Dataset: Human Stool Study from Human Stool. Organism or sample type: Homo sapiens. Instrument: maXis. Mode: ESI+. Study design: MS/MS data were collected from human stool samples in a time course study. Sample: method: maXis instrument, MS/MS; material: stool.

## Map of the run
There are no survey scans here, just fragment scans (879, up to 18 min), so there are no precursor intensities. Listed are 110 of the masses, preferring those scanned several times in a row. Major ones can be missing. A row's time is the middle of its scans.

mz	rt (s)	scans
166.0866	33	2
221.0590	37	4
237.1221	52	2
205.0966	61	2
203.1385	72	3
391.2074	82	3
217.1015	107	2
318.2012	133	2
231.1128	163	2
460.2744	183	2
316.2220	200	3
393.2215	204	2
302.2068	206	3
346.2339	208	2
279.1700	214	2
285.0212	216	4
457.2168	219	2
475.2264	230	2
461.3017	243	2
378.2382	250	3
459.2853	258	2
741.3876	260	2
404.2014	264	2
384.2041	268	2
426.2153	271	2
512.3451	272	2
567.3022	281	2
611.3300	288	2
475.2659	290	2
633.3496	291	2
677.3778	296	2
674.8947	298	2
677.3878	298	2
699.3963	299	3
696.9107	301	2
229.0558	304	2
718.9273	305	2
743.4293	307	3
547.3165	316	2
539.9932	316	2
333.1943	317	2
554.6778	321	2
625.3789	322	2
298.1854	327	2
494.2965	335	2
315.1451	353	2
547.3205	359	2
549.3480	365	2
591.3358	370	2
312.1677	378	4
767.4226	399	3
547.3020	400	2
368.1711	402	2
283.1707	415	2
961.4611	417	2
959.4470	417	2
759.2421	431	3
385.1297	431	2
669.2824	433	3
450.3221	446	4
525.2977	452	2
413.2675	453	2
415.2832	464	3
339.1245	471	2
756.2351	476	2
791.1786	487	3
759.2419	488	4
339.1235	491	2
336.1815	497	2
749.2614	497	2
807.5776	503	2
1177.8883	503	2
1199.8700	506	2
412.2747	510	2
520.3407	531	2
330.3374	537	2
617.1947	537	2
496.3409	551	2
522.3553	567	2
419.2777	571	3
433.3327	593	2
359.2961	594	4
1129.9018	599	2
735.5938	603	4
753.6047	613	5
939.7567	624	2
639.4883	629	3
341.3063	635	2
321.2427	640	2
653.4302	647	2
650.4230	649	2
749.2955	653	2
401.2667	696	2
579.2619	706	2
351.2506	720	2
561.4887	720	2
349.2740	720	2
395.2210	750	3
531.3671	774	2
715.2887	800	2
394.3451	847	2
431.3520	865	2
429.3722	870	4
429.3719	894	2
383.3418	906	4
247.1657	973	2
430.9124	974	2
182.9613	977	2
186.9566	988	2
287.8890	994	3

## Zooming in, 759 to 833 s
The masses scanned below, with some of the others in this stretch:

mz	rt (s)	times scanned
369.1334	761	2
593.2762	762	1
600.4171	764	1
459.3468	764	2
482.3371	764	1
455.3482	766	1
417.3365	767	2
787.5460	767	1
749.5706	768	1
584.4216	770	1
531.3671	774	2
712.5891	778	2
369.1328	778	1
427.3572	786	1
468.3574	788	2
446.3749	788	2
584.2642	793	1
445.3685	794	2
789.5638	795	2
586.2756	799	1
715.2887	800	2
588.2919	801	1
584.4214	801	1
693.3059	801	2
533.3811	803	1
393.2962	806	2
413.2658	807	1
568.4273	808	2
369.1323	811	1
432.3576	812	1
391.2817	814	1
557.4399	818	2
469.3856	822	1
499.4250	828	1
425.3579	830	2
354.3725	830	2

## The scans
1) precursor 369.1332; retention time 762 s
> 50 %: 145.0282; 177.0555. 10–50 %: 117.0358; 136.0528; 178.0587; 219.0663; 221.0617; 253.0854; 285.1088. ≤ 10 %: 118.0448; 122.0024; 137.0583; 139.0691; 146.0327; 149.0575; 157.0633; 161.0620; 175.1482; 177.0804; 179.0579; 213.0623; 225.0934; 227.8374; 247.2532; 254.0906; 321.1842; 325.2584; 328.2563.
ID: No confident formula. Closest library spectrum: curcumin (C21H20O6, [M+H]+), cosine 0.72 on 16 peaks; too weak to name it.

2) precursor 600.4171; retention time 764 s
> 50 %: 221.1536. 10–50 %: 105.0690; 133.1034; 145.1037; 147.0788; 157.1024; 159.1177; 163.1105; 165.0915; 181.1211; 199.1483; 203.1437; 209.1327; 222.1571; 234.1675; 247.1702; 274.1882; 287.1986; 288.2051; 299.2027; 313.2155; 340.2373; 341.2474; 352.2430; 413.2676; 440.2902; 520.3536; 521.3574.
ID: Low-mass fragments fit 159.1177 C12H15+, 157.1024 C12H13+. No confident formula. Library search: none.

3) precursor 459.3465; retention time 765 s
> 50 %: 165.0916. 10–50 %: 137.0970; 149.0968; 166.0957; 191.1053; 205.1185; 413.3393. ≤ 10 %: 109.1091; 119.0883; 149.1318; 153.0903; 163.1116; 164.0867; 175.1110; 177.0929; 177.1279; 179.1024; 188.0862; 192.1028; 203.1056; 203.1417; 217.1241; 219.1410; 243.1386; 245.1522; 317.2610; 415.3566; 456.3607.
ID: The ion is C29H47O4+. A better scan would help confirm this. (p = 0.95).
Annotated peaks: 415.3566 = C28H47O2+ (loss of CO2); 243.1386 = C16H19O2+; 217.1241 = C14H17O2+; 177.1279 = C12H17O+; 177.0929 = C11H13O2+; 165.0916 = C10H13O2+; 163.1116 = C11H15O+; 149.0968 = C10H13O+; 137.0970 = C9H13O+

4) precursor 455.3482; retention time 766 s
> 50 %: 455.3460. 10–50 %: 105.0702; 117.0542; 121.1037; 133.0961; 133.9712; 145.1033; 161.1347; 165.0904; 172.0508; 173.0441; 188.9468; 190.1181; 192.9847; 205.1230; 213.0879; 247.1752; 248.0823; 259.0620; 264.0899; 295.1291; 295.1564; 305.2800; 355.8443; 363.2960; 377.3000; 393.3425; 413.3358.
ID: Neutral losses: C6H6 to 377.3000. Low-mass fragments fit 117.0542 C5H9O3+, 105.0702 C8H9+. No confident formula. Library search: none.

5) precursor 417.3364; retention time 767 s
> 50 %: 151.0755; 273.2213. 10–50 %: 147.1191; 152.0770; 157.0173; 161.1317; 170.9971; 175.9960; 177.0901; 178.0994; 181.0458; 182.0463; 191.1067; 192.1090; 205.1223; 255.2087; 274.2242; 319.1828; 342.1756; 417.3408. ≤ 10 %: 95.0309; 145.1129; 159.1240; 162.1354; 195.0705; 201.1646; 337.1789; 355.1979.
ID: The ion is C27H45O3+.

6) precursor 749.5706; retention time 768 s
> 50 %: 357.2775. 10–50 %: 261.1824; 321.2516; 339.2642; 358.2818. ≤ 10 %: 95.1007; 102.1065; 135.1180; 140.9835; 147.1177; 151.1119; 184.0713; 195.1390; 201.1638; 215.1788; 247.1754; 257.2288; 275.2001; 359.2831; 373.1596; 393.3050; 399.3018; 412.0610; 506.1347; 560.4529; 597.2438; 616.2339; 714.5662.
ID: Tentative composition C48H77O6+. A better scan would help confirm this.

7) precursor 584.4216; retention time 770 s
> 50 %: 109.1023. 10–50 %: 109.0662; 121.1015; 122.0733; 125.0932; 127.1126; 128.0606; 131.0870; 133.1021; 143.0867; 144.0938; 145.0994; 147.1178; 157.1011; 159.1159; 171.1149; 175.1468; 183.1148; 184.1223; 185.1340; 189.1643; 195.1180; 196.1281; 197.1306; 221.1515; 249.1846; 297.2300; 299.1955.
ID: Low-mass fragments fit 147.1178 C11H15+, 143.0867 C11H11+, 133.1021 C10H13+, 131.0870 C10H11+, 121.1015 C9H13+, 109.1023 C8H13+, 109.0662 C7H9O+. No confident formula. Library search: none.

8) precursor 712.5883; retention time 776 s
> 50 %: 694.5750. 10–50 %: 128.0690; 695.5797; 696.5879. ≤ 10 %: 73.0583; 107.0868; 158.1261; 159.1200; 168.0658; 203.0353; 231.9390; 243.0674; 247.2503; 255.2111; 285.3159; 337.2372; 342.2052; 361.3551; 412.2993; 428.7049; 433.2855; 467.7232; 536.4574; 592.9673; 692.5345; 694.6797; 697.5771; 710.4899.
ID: Tentative composition C45H78NO5+.

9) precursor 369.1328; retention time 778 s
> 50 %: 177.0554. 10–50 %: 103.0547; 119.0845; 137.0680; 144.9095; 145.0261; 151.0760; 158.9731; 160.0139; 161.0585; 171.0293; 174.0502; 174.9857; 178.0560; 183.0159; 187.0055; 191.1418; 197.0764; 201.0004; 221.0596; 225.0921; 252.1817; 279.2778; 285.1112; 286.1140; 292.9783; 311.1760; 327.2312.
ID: Tentative composition C21H21O6+. Some main peaks are unassigned, so the spectrum may be mixed.

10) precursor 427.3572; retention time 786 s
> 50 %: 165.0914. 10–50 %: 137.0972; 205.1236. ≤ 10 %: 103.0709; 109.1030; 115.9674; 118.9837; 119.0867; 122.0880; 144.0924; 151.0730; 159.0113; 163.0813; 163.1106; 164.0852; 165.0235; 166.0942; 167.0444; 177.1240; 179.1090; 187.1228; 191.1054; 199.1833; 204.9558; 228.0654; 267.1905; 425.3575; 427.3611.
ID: Ion C29H47O2+, likely [M+H]+ of C29H46O2; structure open. (p = 0.80). Class: Prenol lipids.
Possible structures for C29H46O2 [M+H]+ (probability): 0.14 Cc1c(C)c2c(c(C)c1O)CCC(C)(CCCC(C)CC=CC(C)C=CCC(C)C)O2; 0.10 CC(C)=CCCC(C)=CCCC(C)CCCC1(C)CCc2c(C)c(O)c(C)c(C)c2O1; 0.76 other
Annotated peaks: 205.1236 = C13H17O2+; 165.0914 = C10H13O2+; 137.0972 = C9H13O+; 119.0867 = C9H11+

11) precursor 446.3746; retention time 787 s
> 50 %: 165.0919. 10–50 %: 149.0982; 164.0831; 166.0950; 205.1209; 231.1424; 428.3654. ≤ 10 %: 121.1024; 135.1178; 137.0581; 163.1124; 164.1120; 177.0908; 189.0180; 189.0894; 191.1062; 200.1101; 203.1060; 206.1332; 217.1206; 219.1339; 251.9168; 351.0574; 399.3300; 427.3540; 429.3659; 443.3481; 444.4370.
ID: Neutral losses: H2O to 428.3654. Tentative formulas, best first: C27H48N3O2+ 0.71. If right, neutral C27H47N3O2, [M+H]+. Assuming C27H48N3O2+: assigned product ions: 428.3654 C27H46N3O+, 165.0919 C10H13O2+, 164.0831 C8H10N3O+, 163.1124 C11H15O+, 135.1178 C10H15+. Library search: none.

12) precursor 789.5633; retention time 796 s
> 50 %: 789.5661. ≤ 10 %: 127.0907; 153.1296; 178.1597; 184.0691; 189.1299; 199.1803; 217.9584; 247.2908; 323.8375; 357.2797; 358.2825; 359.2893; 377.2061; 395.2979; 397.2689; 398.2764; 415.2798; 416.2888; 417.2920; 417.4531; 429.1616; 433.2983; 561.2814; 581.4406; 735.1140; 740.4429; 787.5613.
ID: Tentative composition C48H78NaO7+. A better scan would help confirm this.

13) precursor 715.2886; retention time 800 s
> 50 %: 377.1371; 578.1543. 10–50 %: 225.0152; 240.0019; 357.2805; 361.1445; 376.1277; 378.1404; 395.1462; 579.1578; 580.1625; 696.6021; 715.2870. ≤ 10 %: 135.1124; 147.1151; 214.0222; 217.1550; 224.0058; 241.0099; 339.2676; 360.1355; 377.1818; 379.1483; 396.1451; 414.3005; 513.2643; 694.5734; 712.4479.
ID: Tentative composition C42H44NaO9+. (p = 0.56).
Possible structures for C42H44O9 [M+Na]+ (probability): 0.39 CC(C)=CCCC(C)=CCOc1c2c(cc3occc13)OC1(C=C2)OC(CCC(C)=CCOc2c3ccoc3cc3oc(=O)ccc23)C(C)(C)O1; 0.61 other
Annotated peaks: 715.2870 = C42H44NaO9+ precursor; 578.1543 = C32H27NaO9+•; 377.1371 = C21H22NaO5+

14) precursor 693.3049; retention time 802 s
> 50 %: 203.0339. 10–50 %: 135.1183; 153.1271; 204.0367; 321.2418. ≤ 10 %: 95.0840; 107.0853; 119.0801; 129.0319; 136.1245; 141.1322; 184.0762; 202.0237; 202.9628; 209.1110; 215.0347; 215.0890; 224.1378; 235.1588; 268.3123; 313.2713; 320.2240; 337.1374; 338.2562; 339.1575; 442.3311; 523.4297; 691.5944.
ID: Tentative composition C42H45O9+. Another ion of the same compound would help confirm this. (p = 0.55).
Annotated peaks: 215.0347 = C12H7O4+; 203.0339 = C11H7O4+; 153.1271 = C10H17O+; 135.1183 = C10H15+; 107.0853 = C8H11+

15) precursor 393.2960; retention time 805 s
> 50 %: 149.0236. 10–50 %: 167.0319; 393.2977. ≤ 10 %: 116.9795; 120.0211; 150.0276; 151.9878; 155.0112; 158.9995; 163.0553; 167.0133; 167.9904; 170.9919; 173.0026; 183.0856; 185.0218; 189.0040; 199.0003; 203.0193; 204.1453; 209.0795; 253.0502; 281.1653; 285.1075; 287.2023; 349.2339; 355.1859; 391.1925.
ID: Tentative composition C22H42NaO4+. A better scan would help confirm this.

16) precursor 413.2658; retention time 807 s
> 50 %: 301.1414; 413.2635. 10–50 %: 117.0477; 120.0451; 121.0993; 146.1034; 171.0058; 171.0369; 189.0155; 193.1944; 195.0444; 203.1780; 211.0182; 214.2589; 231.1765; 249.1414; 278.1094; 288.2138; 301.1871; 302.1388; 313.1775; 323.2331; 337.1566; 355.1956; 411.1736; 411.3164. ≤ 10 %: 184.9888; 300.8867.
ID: No confident formula. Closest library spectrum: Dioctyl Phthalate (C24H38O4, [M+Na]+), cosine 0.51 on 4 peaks; too weak to name it.

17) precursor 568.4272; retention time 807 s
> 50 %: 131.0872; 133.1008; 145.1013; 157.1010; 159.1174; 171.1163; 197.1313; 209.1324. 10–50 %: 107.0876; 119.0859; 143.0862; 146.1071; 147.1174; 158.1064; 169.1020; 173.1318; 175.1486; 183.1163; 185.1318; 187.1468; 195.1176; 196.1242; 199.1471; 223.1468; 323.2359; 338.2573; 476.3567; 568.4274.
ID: Low-mass fragments fit 169.1020 C13H13+, 159.1174 C12H15+, 147.1174 C11H15+, 145.1013 C11H13+, 143.0862 C11H11+, 131.0872 C10H11+, 119.0859 C9H11+. No confident formula. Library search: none.

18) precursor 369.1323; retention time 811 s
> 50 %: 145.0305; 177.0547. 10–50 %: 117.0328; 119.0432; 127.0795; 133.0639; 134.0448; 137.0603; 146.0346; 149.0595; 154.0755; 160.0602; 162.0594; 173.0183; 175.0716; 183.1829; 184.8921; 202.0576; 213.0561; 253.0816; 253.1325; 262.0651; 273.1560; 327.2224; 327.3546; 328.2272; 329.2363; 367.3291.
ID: Tentative composition C19H22NaO6+. Some main peaks are unassigned, so the spectrum may be mixed.

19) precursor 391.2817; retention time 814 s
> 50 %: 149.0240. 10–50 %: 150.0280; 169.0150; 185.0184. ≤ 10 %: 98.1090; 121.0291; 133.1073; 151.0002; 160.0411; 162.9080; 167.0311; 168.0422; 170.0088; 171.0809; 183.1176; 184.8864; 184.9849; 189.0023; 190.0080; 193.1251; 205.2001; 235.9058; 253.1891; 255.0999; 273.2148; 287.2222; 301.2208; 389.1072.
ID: Tentative composition C22H40NaO4+. A better scan would help confirm this.

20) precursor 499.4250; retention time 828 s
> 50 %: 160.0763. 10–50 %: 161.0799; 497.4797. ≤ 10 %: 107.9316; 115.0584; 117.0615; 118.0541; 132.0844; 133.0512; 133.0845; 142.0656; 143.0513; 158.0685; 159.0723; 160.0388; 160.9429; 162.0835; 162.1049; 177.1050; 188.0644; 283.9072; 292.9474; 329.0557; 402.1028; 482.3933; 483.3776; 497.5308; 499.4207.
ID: Tentatively N-behenoyl-5-hydroxytryptamide, CCCCCCCCCCCCCCCCCCCCCC(=O)NCCc1c[nH]c2ccc(O)cc12 or a related isomer (C32H54N2O2, [M+H]+). A better scan would help confirm this. (p = 0.54).
Possible structures for C32H54N2O2 [M+H]+ (probability): 0.25 N-behenoyl-5-hydroxytryptamide, CCCCCCCCCCCCCCCCCCCCCC(=O)NCCc1c[nH]c2ccc(O)cc12; 0.75 other
Annotated peaks: 160.0763 = C10H10NO+

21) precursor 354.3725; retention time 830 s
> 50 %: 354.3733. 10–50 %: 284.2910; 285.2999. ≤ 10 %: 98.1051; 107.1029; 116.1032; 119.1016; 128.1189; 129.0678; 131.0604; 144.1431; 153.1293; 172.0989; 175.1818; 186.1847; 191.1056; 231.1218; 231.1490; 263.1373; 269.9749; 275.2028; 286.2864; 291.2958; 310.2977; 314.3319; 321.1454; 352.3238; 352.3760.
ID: The ion is C23H48NO+. A better scan would help confirm this.

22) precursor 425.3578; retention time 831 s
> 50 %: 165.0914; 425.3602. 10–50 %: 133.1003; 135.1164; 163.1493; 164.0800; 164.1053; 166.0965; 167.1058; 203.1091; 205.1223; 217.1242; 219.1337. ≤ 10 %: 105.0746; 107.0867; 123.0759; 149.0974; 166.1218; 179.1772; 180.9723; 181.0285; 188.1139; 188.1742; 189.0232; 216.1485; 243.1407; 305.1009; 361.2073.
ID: Low-mass fragments fit 163.1493 C12H19+, 149.0974 C10H13O+, 107.0867 C8H11+. No confident formula. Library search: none.

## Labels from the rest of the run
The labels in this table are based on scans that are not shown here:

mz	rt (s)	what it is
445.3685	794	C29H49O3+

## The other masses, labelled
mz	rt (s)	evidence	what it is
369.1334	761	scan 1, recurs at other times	unlabelled (perhaps background, or a peak's tail)
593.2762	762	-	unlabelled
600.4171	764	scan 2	unlabelled
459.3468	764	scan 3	probably C29H47O4+
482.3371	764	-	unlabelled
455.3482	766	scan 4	unlabelled
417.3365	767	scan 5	probably C27H45O3+
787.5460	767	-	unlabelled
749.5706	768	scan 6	tentatively C48H77O6+
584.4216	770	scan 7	unlabelled
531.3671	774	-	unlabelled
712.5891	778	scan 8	tentatively C45H78NO5+
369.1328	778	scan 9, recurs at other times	tentatively C21H21O6+ (the spectrum may be mixed) (perhaps background, or a peak's tail)
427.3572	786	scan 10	probably C29H46O2 [M+H]+
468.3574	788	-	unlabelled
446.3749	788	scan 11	unlabelled
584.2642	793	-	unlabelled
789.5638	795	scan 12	tentatively C48H78NaO7+
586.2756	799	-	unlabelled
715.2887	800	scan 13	tentatively C42H44NaO9+
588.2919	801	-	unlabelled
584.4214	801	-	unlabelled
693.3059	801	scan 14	tentatively C42H45O9+
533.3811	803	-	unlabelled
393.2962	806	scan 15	tentatively C22H42NaO4+
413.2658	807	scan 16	unlabelled
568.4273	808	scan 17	unlabelled
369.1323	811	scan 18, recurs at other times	tentatively C19H22NaO6+ (the spectrum may be mixed) (perhaps background, or a peak's tail)
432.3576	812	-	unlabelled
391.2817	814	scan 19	tentatively C22H40NaO4+
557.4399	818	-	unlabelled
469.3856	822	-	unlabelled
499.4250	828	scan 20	tentatively N-behenoyl-5-hydroxytryptamide or an isomer, C32H54N2O2 [M+H]+
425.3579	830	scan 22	unlabelled
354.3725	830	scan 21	probably C23H48NO+